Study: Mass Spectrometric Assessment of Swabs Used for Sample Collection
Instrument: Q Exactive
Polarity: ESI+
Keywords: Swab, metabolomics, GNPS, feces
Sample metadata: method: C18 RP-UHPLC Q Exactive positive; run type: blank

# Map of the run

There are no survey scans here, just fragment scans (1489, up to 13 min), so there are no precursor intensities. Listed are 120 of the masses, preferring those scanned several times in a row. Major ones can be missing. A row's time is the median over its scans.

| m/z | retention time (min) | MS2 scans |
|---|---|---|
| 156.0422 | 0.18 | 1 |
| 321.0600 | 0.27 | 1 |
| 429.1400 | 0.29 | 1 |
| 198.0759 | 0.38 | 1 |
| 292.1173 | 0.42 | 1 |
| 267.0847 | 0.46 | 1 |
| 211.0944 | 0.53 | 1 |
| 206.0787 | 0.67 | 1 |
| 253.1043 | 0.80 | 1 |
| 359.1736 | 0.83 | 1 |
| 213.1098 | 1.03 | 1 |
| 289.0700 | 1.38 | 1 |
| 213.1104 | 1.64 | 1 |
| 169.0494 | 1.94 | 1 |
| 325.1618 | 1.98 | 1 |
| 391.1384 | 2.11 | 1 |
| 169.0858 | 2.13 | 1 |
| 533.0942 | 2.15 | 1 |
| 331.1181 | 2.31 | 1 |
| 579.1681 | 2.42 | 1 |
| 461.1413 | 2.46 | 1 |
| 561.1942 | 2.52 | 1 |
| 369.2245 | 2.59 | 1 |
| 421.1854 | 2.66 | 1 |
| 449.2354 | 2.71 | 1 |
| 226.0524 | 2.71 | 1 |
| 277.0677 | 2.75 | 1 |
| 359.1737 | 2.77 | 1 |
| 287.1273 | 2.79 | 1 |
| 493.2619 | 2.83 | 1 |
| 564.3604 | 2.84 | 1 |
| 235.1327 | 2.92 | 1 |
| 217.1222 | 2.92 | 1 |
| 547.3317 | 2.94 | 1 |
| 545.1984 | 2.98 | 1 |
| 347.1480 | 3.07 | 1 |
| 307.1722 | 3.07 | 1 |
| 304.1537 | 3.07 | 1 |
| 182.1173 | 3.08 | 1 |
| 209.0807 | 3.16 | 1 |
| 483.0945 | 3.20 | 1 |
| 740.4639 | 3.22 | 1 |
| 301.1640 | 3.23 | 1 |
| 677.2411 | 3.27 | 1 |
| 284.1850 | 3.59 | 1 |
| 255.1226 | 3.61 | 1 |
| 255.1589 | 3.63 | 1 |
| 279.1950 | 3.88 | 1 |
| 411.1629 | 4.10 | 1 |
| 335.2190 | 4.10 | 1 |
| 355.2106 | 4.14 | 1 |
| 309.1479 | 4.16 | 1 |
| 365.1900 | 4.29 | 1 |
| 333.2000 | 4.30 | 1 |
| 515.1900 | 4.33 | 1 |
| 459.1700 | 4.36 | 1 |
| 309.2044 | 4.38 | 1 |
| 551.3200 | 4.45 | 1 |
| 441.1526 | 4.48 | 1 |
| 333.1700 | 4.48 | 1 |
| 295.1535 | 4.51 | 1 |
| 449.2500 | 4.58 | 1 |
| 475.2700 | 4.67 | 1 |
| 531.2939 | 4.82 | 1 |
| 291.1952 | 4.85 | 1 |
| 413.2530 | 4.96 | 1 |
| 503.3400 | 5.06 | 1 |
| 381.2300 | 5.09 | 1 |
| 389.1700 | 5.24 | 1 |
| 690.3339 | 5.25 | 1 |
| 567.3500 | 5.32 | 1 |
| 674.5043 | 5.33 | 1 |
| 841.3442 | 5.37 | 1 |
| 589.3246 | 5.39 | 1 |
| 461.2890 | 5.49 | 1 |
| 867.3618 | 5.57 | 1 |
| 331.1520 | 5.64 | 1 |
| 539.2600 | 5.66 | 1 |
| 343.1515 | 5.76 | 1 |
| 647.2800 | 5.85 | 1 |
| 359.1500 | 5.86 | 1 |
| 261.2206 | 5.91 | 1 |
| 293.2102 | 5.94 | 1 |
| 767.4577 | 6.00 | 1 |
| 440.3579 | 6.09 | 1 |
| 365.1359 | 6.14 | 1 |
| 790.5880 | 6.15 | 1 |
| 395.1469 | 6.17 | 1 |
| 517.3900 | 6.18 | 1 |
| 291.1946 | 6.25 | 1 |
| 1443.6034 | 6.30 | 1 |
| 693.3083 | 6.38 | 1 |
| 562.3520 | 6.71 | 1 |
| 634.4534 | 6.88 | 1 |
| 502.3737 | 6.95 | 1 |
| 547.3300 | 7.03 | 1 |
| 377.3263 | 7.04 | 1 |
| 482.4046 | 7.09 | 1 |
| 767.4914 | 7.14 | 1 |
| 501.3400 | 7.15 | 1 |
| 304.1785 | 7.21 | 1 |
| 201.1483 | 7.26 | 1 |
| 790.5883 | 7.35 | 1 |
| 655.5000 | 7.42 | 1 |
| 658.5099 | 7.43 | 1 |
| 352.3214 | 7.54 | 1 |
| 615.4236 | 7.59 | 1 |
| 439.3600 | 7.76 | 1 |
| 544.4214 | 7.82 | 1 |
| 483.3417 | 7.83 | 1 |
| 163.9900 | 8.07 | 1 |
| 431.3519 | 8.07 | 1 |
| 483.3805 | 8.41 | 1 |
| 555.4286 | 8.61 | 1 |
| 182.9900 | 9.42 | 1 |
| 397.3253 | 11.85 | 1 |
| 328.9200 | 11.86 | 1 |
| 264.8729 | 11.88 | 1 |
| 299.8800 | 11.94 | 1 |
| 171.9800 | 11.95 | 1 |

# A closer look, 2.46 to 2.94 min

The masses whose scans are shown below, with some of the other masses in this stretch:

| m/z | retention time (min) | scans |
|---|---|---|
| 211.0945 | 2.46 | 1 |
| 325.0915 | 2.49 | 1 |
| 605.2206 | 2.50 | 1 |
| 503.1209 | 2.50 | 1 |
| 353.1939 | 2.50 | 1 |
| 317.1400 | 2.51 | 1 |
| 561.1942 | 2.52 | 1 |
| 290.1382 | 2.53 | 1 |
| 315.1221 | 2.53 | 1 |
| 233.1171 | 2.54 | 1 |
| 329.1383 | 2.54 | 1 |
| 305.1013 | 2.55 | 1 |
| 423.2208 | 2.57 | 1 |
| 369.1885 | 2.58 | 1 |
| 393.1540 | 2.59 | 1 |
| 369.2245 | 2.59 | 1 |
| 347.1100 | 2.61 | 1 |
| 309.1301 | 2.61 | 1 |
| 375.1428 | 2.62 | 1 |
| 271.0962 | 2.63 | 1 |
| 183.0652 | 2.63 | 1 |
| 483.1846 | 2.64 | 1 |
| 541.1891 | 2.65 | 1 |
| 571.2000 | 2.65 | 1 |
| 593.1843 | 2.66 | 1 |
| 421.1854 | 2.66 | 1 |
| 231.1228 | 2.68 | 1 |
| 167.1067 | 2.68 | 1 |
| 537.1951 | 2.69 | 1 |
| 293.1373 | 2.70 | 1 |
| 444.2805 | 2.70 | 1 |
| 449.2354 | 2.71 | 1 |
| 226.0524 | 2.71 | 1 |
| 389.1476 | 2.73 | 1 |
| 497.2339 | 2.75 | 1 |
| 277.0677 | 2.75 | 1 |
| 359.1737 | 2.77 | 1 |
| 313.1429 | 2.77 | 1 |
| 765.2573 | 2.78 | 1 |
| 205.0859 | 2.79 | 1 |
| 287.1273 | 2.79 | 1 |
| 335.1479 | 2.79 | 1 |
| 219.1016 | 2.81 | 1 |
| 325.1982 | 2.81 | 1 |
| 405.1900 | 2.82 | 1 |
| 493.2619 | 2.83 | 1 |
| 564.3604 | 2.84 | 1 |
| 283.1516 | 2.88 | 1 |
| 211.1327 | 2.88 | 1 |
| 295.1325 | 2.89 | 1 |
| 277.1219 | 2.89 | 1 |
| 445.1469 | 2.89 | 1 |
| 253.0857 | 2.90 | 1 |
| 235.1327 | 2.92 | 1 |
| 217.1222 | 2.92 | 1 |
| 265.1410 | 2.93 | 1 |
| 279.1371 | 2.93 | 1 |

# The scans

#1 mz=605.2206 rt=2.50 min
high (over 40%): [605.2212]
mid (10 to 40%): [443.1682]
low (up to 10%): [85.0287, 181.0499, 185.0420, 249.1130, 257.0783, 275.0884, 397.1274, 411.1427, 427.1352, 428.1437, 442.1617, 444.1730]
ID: Likely formula C28H38O13 ([M+Na]+, ion C28H38NaO13+). (p = 0.92).
Peak assignments:
  181.0499 C9H9O4+
  185.0420 C6H10NaO5+
  249.1130 C14H17O4+
  257.0783 C13H14NaO4+
  411.1427 C21H24NaO7+ (C7H14O6 lost)
  427.1352 C21H24NaO8+ (C7H14O5 lost)
  442.1617 C22H27NaO8+•
  443.1682 C22H28NaO8+ (C6H10O5 lost)
  605.2212 C28H38NaO13+ (precursor)
Ranked candidates for C28H38O13 [M+Na]+:
  COc1cc(C2c3cc(OC)c(OC4OC(CO)C(O)C(O)C4O)c(OC)c3CC(CO)C2CO)cc(OC)c1O 0.14
  COc1cc(C2CC(CO)C(Cc3cc(OC)c(OC4OC(CO)C(O)C(O)C4O)c(OC)c3)O2)cc(OC)c1O 0.04
  Tortoside B (Manglieside E), COc1cc(C2OCC(Cc3cc(OC)c(OC4OC(CO)C(O)C(O)C4O)c(OC)c3)C2CO)cc(OC)c1O 0.03
  none of these 0.79

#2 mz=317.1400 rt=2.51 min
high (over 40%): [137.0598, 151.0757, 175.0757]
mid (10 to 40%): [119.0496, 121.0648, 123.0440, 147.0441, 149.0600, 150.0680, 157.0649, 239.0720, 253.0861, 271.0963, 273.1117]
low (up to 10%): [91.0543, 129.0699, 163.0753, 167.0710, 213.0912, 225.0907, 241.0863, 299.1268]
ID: Likely formula C18H20O5 ([M+H]+, ion C18H21O5+). (p = 0.94).
Peak assignments:
  91.0543 C7H7+
  119.0496 C8H7O+ (C10H14O4 lost)
  121.0648 C8H9O+ (C10H12O4 lost)
  123.0440 C7H7O2+ (C11H14O3 lost)
  129.0699 C10H9+ (C8H12O5 lost)
  137.0598 C8H9O2+ (C10H12O3 lost)
  147.0441 C9H7O2+ (C9H14O3 lost)
  149.0600 C9H9O2+ (C9H12O3 lost)
  150.0680 C9H10O2+•
  151.0757 C9H11O2+ (C9H10O3 lost)
  157.0649 C11H9O+ (C7H12O4 lost)
  163.0753 C10H11O2+ (C8H10O3 lost)
  167.0710 C9H11O3+ (C9H10O2 lost)
  175.0757 C11H11O2+ (C7H10O3 lost)
  213.0912 C14H13O2+ (C4H8O3 lost)
  225.0907 C15H13O2+ (C3H8O3 lost)
  241.0863 C15H13O3+ (C3H8O2 lost)
  253.0861 C16H13O3+
  271.0963 C16H15O4+ (C2H6O lost)
  273.1117 C16H17O4+ (C2H4O lost)
  299.1268 C18H19O4+ (H2O lost)

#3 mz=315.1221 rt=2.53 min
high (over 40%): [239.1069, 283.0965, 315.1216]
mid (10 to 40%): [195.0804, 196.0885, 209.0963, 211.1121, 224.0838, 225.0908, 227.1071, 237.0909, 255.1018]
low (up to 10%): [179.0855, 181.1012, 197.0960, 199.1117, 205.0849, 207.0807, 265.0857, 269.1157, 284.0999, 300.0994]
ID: Likely formula C18H18O5 ([M+H]+, ion C18H19O5+). (p = 0.81).
Peak assignments:
  179.0855 C14H11+ (C4H8O5 lost)
  181.1012 C14H13+ (C4H6O5 lost)
  195.0804 C14H11O+ (C4H8O4 lost)
  196.0885 C14H12O+•
  197.0960 C14H13O+ (C4H6O4 lost)
  199.1117 C14H15O+ (C4H4O4 lost)
  207.0807 C15H11O+ (C3H8O4 lost)
  209.0963 C15H13O+ (C3H6O4 lost)
  211.1121 C15H15O+ (C3H4O4 lost)
  224.0838 C15H12O2+•
  225.0908 C15H13O2+ (C3H6O3 lost)
  227.1071 C15H15O2+ (C3H4O3 lost)
  237.0909 C16H13O2+ (C2H6O3 lost)
  239.1069 C16H15O2+ (C2H4O3 lost)
  255.1018 C16H15O3+ (C2H4O2 lost)
  265.0857 C17H13O3+
  283.0965 C17H15O4+ (CH4O lost)
  315.1216 C18H19O5+ (precursor)

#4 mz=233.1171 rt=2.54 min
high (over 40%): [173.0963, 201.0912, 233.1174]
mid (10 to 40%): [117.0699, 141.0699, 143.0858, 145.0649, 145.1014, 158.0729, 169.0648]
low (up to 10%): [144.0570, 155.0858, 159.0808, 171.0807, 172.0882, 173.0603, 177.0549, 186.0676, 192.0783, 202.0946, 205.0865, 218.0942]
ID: Ion formula C14H17O3+; adduct and structure open. (p = 1.00).
Peak assignments:
  117.0699 C9H9+ (C5H8O3 lost)
  141.0699 C11H9+ (C3H8O3 lost)
  143.0858 C11H11+ (C3H6O3 lost)
  145.0649 C10H9O+ (C4H8O2 lost)
  145.1014 C11H13+ (C3H4O3 lost)
  155.0858 C12H11+ (C2H6O3 lost)
  158.0729 C11H10O+•
  159.0808 C11H11O+ (C3H6O2 lost)
  169.0648 C12H9O+
  171.0807 C12H11O+ (C2H6O2 lost)
  173.0603 C11H9O2+ (C3H8O lost)
  173.0963 C12H13O+ (C2H4O2 lost)
  177.0549 C10H9O3+ (C4H8 lost)
  201.0912 C13H13O2+ (CH4O lost)
  205.0865 C12H13O3+ (C2H4 lost)
  233.1174 C14H17O3+ (precursor)

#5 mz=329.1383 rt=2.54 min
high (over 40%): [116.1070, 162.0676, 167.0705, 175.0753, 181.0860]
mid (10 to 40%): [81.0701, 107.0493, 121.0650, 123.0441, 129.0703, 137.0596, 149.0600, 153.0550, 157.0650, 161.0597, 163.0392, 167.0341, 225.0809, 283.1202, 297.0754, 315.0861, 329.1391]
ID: Ion formula C19H21O5+; adduct and structure open. (p = 0.99).
Peak assignments:
  81.0701 C6H9+
  107.0493 C7H7O+
  121.0650 C8H9O+
  123.0441 C7H7O2+
  129.0703 C10H9+
  137.0596 C8H9O2+ (C11H12O3 lost)
  149.0600 C9H9O2+ (C10H12O3 lost)
  153.0550 C8H9O3+ (C11H12O2 lost)
  157.0650 C11H9O+ (C8H12O4 lost)
  161.0597 C10H9O2+ (C9H12O3 lost)
  162.0676 C10H10O2+•
  163.0392 C9H7O3+ (C10H14O2 lost)
  167.0341 C8H7O4+ (C11H14O lost)
  167.0705 C9H11O3+ (C10H10O2 lost)
  175.0753 C11H11O2+ (C8H10O3 lost)
  181.0860 C10H13O3+ (C9H8O2 lost)
  329.1391 C19H21O5+ (precursor)

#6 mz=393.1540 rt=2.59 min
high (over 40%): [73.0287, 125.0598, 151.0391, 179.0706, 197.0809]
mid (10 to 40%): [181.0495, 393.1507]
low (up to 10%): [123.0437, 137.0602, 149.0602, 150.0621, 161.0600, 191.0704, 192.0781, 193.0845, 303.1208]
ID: Ion formula C20H25O8+; adduct and structure open. (p = 1.00). Likely class: Organooxygen compounds.
Peak assignments:
  73.0287 C3H5O2+
  125.0598 C7H9O2+
  137.0602 C8H9O2+
  149.0602 C9H9O2+
  151.0391 C8H7O3+
  161.0600 C10H9O2+
  179.0706 C10H11O3+
  181.0495 C9H9O4+
  197.0809 C10H13O4+ (C10H12O4 lost)
  393.1507 C20H25O8+ (precursor)

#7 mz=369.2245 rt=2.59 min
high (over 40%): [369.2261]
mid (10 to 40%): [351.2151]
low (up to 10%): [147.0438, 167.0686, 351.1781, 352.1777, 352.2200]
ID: Likely formula C18H34O6 ([M+Na]+, ion C18H34NaO6+). (p = 0.99).
Peak assignments:
  147.0438 C9H7O2+
  167.0686 C7H12NaO3+
  351.2151 C18H32NaO5+ (H2O lost)
  369.2261 C18H34NaO6+ (precursor)
Ranked candidates for C18H34O6 [M+Na]+:
  Phloionic acid, O=C(O)CCCCCCCC(O)C(O)CCCCCCCC(=O)O 0.14
  13-(2,3-dihydroxycyclopentyl)-6,7-dihydroxytridecanoic acid, O=C(O)CCCCC(O)C(O)CCCCCCC1CCC(O)C1O 0.03
  none of these 0.83

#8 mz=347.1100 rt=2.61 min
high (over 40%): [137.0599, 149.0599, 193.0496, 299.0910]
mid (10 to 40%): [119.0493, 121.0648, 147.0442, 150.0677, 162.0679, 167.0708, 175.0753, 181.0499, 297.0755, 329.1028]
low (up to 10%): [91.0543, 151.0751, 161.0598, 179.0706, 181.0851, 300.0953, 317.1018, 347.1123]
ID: Ion formula C18H19O7+; adduct and structure open. (p = 1.00).
Peak assignments:
  91.0543 C7H7+
  119.0493 C8H7O+
  121.0648 C8H9O+
  137.0599 C8H9O2+
  147.0442 C9H7O2+
  149.0599 C9H9O2+ (C9H10O5 lost)
  150.0677 C9H10O2+•
  151.0751 C9H11O2+ (C9H8O5 lost)
  161.0598 C10H9O2+ (C8H10O5 lost)
  162.0679 C10H10O2+•
  167.0708 C9H11O3+ (C9H8O4 lost)
  175.0753 C11H11O2+ (C7H8O5 lost)
  179.0706 C10H11O3+ (C8H8O4 lost)
  181.0499 C9H9O4+ (C9H10O3 lost)
  181.0851 C10H13O3+ (C8H6O4 lost)
  193.0496 C10H9O4+ (C8H10O3 lost)
  297.0755 C17H13O5+
  299.0910 C17H15O5+ (CH4O2 lost)
  317.1018 C17H17O6+ (CH2O lost)
  329.1028 C18H17O6+ (H2O lost)
  347.1123 C18H19O7+ (precursor)
Ranked candidates:
  guaiacylglycerol-beta-vanillic acid ether, COc1cc(C(O)C(CO)Oc2ccc(C(=O)O)cc2OC)ccc1O as [M+H-H2O]+ 0.27
  COc1cc(C2Oc3cc(C=O)cc(OC)c3OC2CO)ccc1O as [M+H]+ 0.05
  COc1cc(C2Oc3c(OC)cc(C(=O)O)cc3C2CO)ccc1O as [M+H]+ 0.05
  none of these 0.63

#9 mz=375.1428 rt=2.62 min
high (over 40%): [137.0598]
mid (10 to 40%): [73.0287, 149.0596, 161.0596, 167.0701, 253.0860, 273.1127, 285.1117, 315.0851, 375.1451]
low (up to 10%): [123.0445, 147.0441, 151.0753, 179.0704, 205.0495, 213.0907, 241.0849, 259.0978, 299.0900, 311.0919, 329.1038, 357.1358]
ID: Ion formula C20H23O7+; adduct and structure open. (p = 0.99).
Peak assignments:
  73.0287 C3H5O2+
  123.0445 C7H7O2+
  137.0598 C8H9O2+
  147.0441 C9H7O2+
  149.0596 C9H9O2+
  151.0753 C9H11O2+
  161.0596 C10H9O2+
  167.0701 C9H11O3+
  179.0704 C10H11O3+ (C10H12O4 lost)
  205.0495 C11H9O4+ (C9H14O3 lost)
  213.0907 C14H13O2+ (C6H10O5 lost)
  241.0849 C15H13O3+ (C5H10O4 lost)
  253.0860 C16H13O3+ (C4H10O4 lost)
  259.0978 C15H15O4+ (C5H8O3 lost)
  273.1127 C16H17O4+ (C4H6O3 lost)
  285.1117 C17H17O4+ (C3H6O3 lost)
  311.0919 C18H15O5+
  315.0851 C17H15O6+ (C3H8O lost)
  329.1038 C18H17O6+ (C2H6O lost)
  375.1451 C20H23O7+ (precursor)

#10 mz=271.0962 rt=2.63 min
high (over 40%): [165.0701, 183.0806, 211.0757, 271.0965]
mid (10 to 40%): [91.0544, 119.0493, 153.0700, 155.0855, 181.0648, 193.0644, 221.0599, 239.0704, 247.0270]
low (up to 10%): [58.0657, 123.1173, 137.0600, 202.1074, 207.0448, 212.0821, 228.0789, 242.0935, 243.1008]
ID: Ion formula C16H15O4+; adduct and structure open. (p = 1.00). Likely class: Stilbenes.
Peak assignments:
  91.0544 C7H7+ (C9H8O4 lost)
  119.0493 C8H7O+ (C8H8O3 lost)
  137.0600 C8H9O2+ (C8H6O2 lost)
  153.0700 C12H9+ (C4H6O4 lost)
  155.0855 C12H11+ (C4H4O4 lost)
  165.0701 C13H9+ (C3H6O4 lost)
  181.0648 C13H9O+ (C3H6O3 lost)
  183.0806 C13H11O+ (C3H4O3 lost)
  193.0644 C14H9O+ (C2H6O3 lost)
  211.0757 C14H11O2+ (C2H4O2 lost)
  221.0599 C15H9O2+
  239.0704 C15H11O3+ (CH4O lost)
  243.1008 C15H15O3+ (CO lost)
  271.0965 C16H15O4+ (precursor)

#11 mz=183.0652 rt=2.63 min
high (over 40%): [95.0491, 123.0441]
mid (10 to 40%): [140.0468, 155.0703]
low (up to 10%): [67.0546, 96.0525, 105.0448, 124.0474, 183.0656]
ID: Putatively Syringaldehyde (C9H10O4, [M+H]+): COc1cc(C=O)cc(OC)c1O. Compound class: Benzenoids > Phenols.
Peak assignments:
  67.0546 C5H7+ (C4H4O4 lost)
  95.0491 C6H7O+ (C3H4O3 lost)
  123.0441 C7H7O2+ (C2H4O2 lost)
  140.0468 C7H8O3+•
  155.0703 C8H11O3+ (CO lost)
  183.0656 C9H11O4+ (precursor)

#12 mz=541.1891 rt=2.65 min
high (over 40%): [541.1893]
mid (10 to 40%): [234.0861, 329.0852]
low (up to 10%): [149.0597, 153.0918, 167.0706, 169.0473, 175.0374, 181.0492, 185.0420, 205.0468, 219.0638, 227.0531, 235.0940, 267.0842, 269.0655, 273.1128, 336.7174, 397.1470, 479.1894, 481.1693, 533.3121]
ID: Likely formula C23H34O13 ([M+Na]+, ion C23H34NaO13+). (p = 0.98). Likely class: Saccharolipids.
Peak assignments:
  149.0597 C9H9O2+
  153.0918 C9H13O2+
  167.0706 C9H11O3+
  169.0473 C6H10NaO4+
  175.0374 C8H8NaO3+
  181.0492 C9H9O4+
  185.0420 C6H10NaO5+
  205.0468 C9H10NaO4+
  219.0638 C10H12NaO4+
  227.0531 C8H12NaO6+
  234.0861 C11H15NaO4+•
  235.0940 C11H16NaO4+
  267.0842 C11H16NaO6+
  269.0655 C12H13O7+
  273.1128 C16H17O4+
  397.1470 C17H26NaO9+ (C6H8O4 lost)
  479.1894 C22H32NaO10+ (CH2O3 lost)
  481.1693 C21H30NaO11+ (C2H4O2 lost)
  541.1893 C23H34NaO13+ (precursor)
Ranked candidates for C23H34O13 [M+Na]+:
  COc1cc(CCCO)cc(OC)c1OC1OC(COC(=O)CC(C)(O)CC(=O)O)C(O)C(O)C1O (in silico) 0.21
  none of these 0.79

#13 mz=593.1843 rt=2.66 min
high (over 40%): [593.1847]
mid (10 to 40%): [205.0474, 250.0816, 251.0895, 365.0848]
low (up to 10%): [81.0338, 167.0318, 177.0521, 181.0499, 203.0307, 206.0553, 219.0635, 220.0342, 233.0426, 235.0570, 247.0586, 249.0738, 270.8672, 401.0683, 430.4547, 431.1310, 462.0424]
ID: Likely formula C26H34O14 ([M+Na]+, ion C26H34NaO14+). (p = 0.95).
Peak assignments:
  205.0474 C9H10NaO4+
  206.0553 C9H11NaO4+•
  219.0635 C10H12NaO4+
  233.0426 C10H10NaO5+
  235.0570 C10H12NaO5+
  247.0586 C11H12NaO5+
  250.0816 C11H15NaO5+•
  251.0895 C11H16NaO5+
  365.0848 C15H18NaO9+
  401.0683 C14H18NaO12+ (C12H16O2 lost)
  431.1310 C20H24NaO9+ (C6H10O5 lost)
  593.1847 C26H34NaO14+ (precursor)
Ranked candidates for C26H34O14 [M+Na]+:
  COc1cc(C(=O)OCC2OC(Oc3c(OC)cc(CC(O)CO)cc3OC)C(O)C(O)C2O)cc(OC)c1O (in silico) 0.11
  none of these 0.89

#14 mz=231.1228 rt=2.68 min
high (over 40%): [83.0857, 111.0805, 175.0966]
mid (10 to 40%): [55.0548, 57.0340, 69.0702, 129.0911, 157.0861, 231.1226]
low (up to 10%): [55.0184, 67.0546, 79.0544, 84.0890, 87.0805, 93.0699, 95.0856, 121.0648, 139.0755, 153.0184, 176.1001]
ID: Ion formula C11H19O5+; adduct and structure open. (p = 0.99).
Peak assignments:
  55.0548 C4H7+ (C7H12O5 lost)
  57.0340 C3H5O+ (C8H14O4 lost)
  69.0702 C5H9+ (C6H10O5 lost)
  83.0857 C6H11+ (C5H8O5 lost)
  93.0699 C7H9+ (C4H10O5 lost)
  95.0856 C7H11+ (C4H8O5 lost)
  111.0805 C7H11O+ (C4H8O4 lost)
  121.0648 C8H9O+
  129.0911 C7H13O2+ (C4H6O3 lost)
  139.0755 C8H11O2+ (C3H8O3 lost)
  157.0861 C8H13O3+ (C3H6O2 lost)
  175.0966 C8H15O4+ (C3H4O lost)
  231.1226 C11H19O5+ (precursor)
Ranked candidates for C11H18O5 [M+H]+:
  8-(oxiran-2-ylmethoxy)-8-oxooctanoic acid, O=C(O)CCCCCCC(=O)OCC1CO1 0.24
  O=C1CCCCCCC(=O)OC(CO)CO1 (in silico) 0.03
  none of these 0.73

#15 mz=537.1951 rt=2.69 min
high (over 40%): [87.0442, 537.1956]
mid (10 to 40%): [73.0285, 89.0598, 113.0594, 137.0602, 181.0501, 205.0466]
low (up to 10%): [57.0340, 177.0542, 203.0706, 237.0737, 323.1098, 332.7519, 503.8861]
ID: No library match. Tentative formulas, best first: C24H34NaO12+, score 0.25. By mass alone: 89.0598 C4H9O2+, 87.0442 C4H7O2+, 73.0285 C3H5O2+, 57.0340 C3H5O+. Often a marker: 89.0598 (polyethylene glycol unit); isomers are possible.

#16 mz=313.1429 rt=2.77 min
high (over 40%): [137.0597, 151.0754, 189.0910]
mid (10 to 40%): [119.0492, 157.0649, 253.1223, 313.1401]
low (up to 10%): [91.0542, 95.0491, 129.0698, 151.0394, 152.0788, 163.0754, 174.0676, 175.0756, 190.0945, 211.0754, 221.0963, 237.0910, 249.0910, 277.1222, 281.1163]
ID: Level 3: related to the [M+H-H2O]+ ion of 1-(4-hydroxy-3-methoxyphenyl)-6-methoxy-2,3-dimethyl-3,4-dihydro-1H-naphthalene-2,7-diol, COc1cc(C2c3cc(O)c(OC)cc3CC(C)C2(C)O)ccc1O, with -CH2 (-14.0157 Da). Ion formula C19H21O4+. Treat the relationship as a lead only.
Peak assignments:
  91.0542 C7H7+
  119.0492 C8H7O+ (C11H14O3 lost)
  129.0698 C10H9+ (C9H12O4 lost)
  137.0597 C8H9O2+ (C11H12O2 lost)
  151.0754 C9H11O2+ (C10H10O2 lost)
  157.0649 C11H9O+ (C8H12O3 lost)
  175.0756 C11H11O2+ (C8H10O2 lost)
  189.0910 C12H13O2+ (C7H8O2 lost)
  211.0754 C14H11O2+ (C5H10O2 lost)
  313.1401 C19H21O4+ (precursor)

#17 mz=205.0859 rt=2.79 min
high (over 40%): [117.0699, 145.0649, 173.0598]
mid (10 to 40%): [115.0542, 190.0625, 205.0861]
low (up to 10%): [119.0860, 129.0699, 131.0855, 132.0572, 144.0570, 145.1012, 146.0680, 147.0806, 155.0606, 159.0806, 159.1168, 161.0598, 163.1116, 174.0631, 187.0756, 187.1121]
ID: Level 3: related to the [M+H-H2O]+ ion of Sinapyl alcohol, COc1cc(C=CCO)cc(OC)c1O, with +C (+12.0000 Da). Ion formula C12H13O3+. The formula is firmer than the structure.
Peak assignments:
  115.0542 C9H7+ (C3H6O3 lost)
  117.0699 C9H9+ (C3H4O3 lost)
  119.0860 C9H11+ (C3H2O3 lost)
  129.0699 C10H9+ (C2H4O3 lost)
  131.0855 C10H11+ (C2H2O3 lost)
  145.0649 C10H9O+ (C2H4O2 lost)
  147.0806 C10H11O+ (C2H2O2 lost)
  161.0598 C10H9O2+ (C2H4O lost)
  173.0598 C11H9O2+ (CH4O lost)
  190.0625 C11H10O3+•
  205.0861 C12H13O3+ (precursor)

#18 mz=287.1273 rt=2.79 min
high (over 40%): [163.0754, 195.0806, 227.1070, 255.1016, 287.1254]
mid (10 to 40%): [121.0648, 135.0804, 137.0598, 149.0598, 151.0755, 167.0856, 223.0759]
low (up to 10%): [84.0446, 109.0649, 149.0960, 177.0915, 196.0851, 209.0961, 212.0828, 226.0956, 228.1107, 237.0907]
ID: Ion formula C17H19O4+; adduct and structure open. (p = 1.00). Likely class: Stilbenes.
Peak assignments:
  109.0649 C7H9O+ (C10H10O3 lost)
  121.0648 C8H9O+ (C9H10O3 lost)
  135.0804 C9H11O+ (C8H8O3 lost)
  137.0598 C8H9O2+ (C9H10O2 lost)
  149.0598 C9H9O2+ (C8H10O2 lost)
  149.0960 C10H13O+ (C7H6O3 lost)
  151.0755 C9H11O2+ (C8H8O2 lost)
  163.0754 C10H11O2+ (C7H8O2 lost)
  167.0856 C13H11+ (C4H8O4 lost)
  177.0915 C11H13O2+ (C6H6O2 lost)
  195.0806 C14H11O+ (C3H8O3 lost)
  209.0961 C15H13O+ (C2H6O3 lost)
  223.0759 C15H11O2+
  227.1070 C15H15O2+ (C2H4O2 lost)
  237.0907 C16H13O2+
  255.1016 C16H15O3+ (CH4O lost)
  287.1254 C17H19O4+ (precursor)

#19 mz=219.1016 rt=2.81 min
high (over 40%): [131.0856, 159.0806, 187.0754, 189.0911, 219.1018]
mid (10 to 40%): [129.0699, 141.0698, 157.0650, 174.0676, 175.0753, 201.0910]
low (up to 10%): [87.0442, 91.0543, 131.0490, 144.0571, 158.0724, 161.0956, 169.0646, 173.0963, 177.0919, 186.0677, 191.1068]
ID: Ion formula C13H15O3+; adduct and structure open. (p = 1.00).
Peak assignments:
  87.0442 C4H7O2+ (C9H8O lost)
  91.0543 C7H7+ (C6H8O3 lost)
  129.0699 C10H9+ (C3H6O3 lost)
  131.0490 C9H7O+ (C4H8O2 lost)
  131.0856 C10H11+ (C3H4O3 lost)
  141.0698 C11H9+ (C2H6O3 lost)
  157.0650 C11H9O+ (C2H6O2 lost)
  159.0806 C11H11O+ (C2H4O2 lost)
  161.0956 C11H13O+ (C2H2O2 lost)
  169.0646 C12H9O+
  173.0963 C12H13O+ (CH2O2 lost)
  174.0676 C11H10O2+•
  175.0753 C11H11O2+ (C2H4O lost)
  177.0919 C11H13O2+ (C2H2O lost)
  186.0677 C12H10O2+•
  187.0754 C12H11O2+ (CH4O lost)
  189.0911 C12H13O2+ (CH2O lost)
  191.1068 C12H15O2+ (CO lost)
  201.0910 C13H13O2+ (H2O lost)
  219.1018 C13H15O3+ (precursor)

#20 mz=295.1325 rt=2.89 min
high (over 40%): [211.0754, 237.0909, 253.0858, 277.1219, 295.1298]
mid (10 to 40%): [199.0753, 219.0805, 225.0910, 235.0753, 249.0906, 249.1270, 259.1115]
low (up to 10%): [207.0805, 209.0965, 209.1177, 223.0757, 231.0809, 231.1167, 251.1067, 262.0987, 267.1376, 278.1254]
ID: Ion formula C19H19O3+; adduct and structure open. (p = 1.00).
Peak assignments:
  199.0753 C13H11O2+ (C6H8O lost)
  207.0805 C15H11O+ (C4H8O2 lost)
  209.0965 C15H13O+ (C4H6O2 lost)
  211.0754 C14H11O2+ (C5H8O lost)
  219.0805 C16H11O+ (C3H8O2 lost)
  223.0757 C15H11O2+ (C4H8O lost)
  225.0910 C15H13O2+ (C4H6O lost)
  231.0809 C17H11O+
  231.1167 C18H15+ (CH2O2 + H2O lost)
  235.0753 C16H11O2+ (C3H8O lost)
  237.0909 C16H13O2+ (C3H6O lost)
  249.0906 C17H13O2+ (C2H6O lost)
  249.1270 C18H17O+ (CH2O2 lost)
  251.1067 C17H15O2+ (C2H4O lost)
  253.0858 C16H13O3+ (C3H6 lost)
  259.1115 C19H15O+ (2 H2O lost)
  267.1376 C18H19O2+ (CO lost)
  277.1219 C19H17O2+ (H2O lost)
  295.1298 C19H19O3+ (precursor)

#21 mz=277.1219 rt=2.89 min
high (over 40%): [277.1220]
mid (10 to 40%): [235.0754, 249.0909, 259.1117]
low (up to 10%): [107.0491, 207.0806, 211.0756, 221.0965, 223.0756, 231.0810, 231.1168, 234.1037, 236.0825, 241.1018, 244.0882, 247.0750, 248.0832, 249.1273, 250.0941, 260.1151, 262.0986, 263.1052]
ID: Ion formula C19H17O2+; adduct and structure open. (p = 1.00).
Peak assignments:
  107.0491 C7H7O+ (C12H10O lost)
  207.0806 C15H11O+ (C4H6O lost)
  211.0756 C14H11O2+ (C5H6 lost)
  221.0965 C16H13O+ (C3H4O lost)
  223.0756 C15H11O2+ (C4H6 lost)
  231.0810 C17H11O+ (C2H6O lost)
  231.1168 C18H15+ (CH2O2 lost)
  235.0754 C16H11O2+ (C3H6 lost)
  236.0825 C16H12O2+•
  241.1018 C19H13+ (2 H2O lost)
  244.0882 C18H12O+•
  247.0750 C17H11O2+ (C2H6 lost)
  248.0832 C17H12O2+•
  249.0909 C17H13O2+ (C2H4 lost)
  249.1273 C18H17O+ (CO lost)
  259.1117 C19H15O+ (H2O lost)
  262.0986 C18H14O2+•
  277.1220 C19H17O2+ (precursor)

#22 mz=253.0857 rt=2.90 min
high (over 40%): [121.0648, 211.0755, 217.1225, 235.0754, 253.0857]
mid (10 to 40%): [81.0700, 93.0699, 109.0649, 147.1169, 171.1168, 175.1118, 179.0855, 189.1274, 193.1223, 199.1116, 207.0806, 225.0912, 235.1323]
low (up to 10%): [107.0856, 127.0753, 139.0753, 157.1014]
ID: Ion formula C16H13O3+; adduct and structure open. (p = 1.00).
Peak assignments:
  121.0648 C8H9O+ (C8H4O2 lost)
  179.0855 C14H11+ (C2H2O3 lost)
  207.0806 C15H11O+ (CH2O2 lost)
  211.0755 C14H11O2+ (C2H2O lost)
  225.0912 C15H13O2+ (CO lost)
  235.0754 C16H11O2+ (H2O lost)
  253.0857 C16H13O3+ (precursor)

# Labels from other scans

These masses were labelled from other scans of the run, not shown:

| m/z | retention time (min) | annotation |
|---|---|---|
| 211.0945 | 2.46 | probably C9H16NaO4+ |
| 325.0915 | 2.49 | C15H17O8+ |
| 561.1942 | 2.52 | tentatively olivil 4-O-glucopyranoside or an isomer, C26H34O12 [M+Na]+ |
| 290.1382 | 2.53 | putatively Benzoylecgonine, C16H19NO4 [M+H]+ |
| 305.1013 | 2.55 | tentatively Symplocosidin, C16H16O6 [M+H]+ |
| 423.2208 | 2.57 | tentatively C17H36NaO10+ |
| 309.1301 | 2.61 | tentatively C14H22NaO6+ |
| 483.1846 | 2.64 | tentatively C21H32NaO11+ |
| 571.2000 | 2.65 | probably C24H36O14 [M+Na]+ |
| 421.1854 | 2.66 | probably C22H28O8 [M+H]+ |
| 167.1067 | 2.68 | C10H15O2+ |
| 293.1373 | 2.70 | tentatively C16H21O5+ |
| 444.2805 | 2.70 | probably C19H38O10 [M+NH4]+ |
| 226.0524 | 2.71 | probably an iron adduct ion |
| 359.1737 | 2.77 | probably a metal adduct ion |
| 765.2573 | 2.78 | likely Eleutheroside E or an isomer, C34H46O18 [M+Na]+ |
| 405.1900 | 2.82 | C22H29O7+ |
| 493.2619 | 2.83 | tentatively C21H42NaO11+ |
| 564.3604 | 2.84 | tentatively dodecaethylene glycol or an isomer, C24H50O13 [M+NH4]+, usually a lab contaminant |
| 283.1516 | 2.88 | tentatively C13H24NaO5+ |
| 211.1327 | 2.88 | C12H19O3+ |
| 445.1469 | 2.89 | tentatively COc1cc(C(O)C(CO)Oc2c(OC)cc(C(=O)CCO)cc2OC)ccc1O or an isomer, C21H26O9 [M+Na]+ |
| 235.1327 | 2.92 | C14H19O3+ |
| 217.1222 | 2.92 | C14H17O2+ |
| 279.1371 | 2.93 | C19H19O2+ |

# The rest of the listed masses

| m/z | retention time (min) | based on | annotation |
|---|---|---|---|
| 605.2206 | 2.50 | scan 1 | probably C28H38O13 [M+Na]+ |
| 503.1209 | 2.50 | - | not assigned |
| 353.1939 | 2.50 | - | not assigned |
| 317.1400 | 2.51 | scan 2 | probably C18H20O5 [M+H]+ |
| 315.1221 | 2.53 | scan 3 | probably C18H18O5 [M+H]+ |
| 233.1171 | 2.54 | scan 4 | C14H17O3+ |
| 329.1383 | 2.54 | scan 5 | C19H21O5+ |
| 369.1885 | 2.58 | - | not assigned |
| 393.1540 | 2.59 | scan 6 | C20H25O8+ |
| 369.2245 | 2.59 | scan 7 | probably C18H34O6 [M+Na]+ |
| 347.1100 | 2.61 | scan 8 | C18H19O7+ |
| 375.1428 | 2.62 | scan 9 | C20H23O7+ |
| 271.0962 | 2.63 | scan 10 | C16H15O4+ |
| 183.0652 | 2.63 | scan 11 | putatively Syringaldehyde, C9H10O4 [M+H]+ |
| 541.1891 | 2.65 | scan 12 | probably C23H34O13 [M+Na]+ |
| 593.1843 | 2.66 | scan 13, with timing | probably C26H34O14 [M+Na]+, though it may just be [M+2Na-H]+ of the molecule that gives 571.2000 (C24H36O14) |
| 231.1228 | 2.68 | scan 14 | C11H19O5+ |
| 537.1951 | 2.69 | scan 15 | not assigned |
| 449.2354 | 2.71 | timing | probably [M+Na]+ of the molecule that gives 444.2805 (C19H38O10) |
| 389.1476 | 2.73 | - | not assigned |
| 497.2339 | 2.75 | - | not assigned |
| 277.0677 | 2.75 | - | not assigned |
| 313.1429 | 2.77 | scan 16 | C19H21O4+ |
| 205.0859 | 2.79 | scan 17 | C12H13O3+ |
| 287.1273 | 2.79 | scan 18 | C17H19O4+ |
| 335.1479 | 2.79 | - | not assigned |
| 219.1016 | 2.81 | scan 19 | C13H15O3+ |
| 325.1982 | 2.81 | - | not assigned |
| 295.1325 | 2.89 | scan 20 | C19H19O3+ |
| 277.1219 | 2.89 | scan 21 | C19H17O2+ |
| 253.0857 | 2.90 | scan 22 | C16H13O3+ |
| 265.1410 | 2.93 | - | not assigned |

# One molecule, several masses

- At 2.70 min, 2 masses probably come from one molecule, C19H38O10: 444.2805 [M+NH4]+ and 449.2354 [M+Na]+.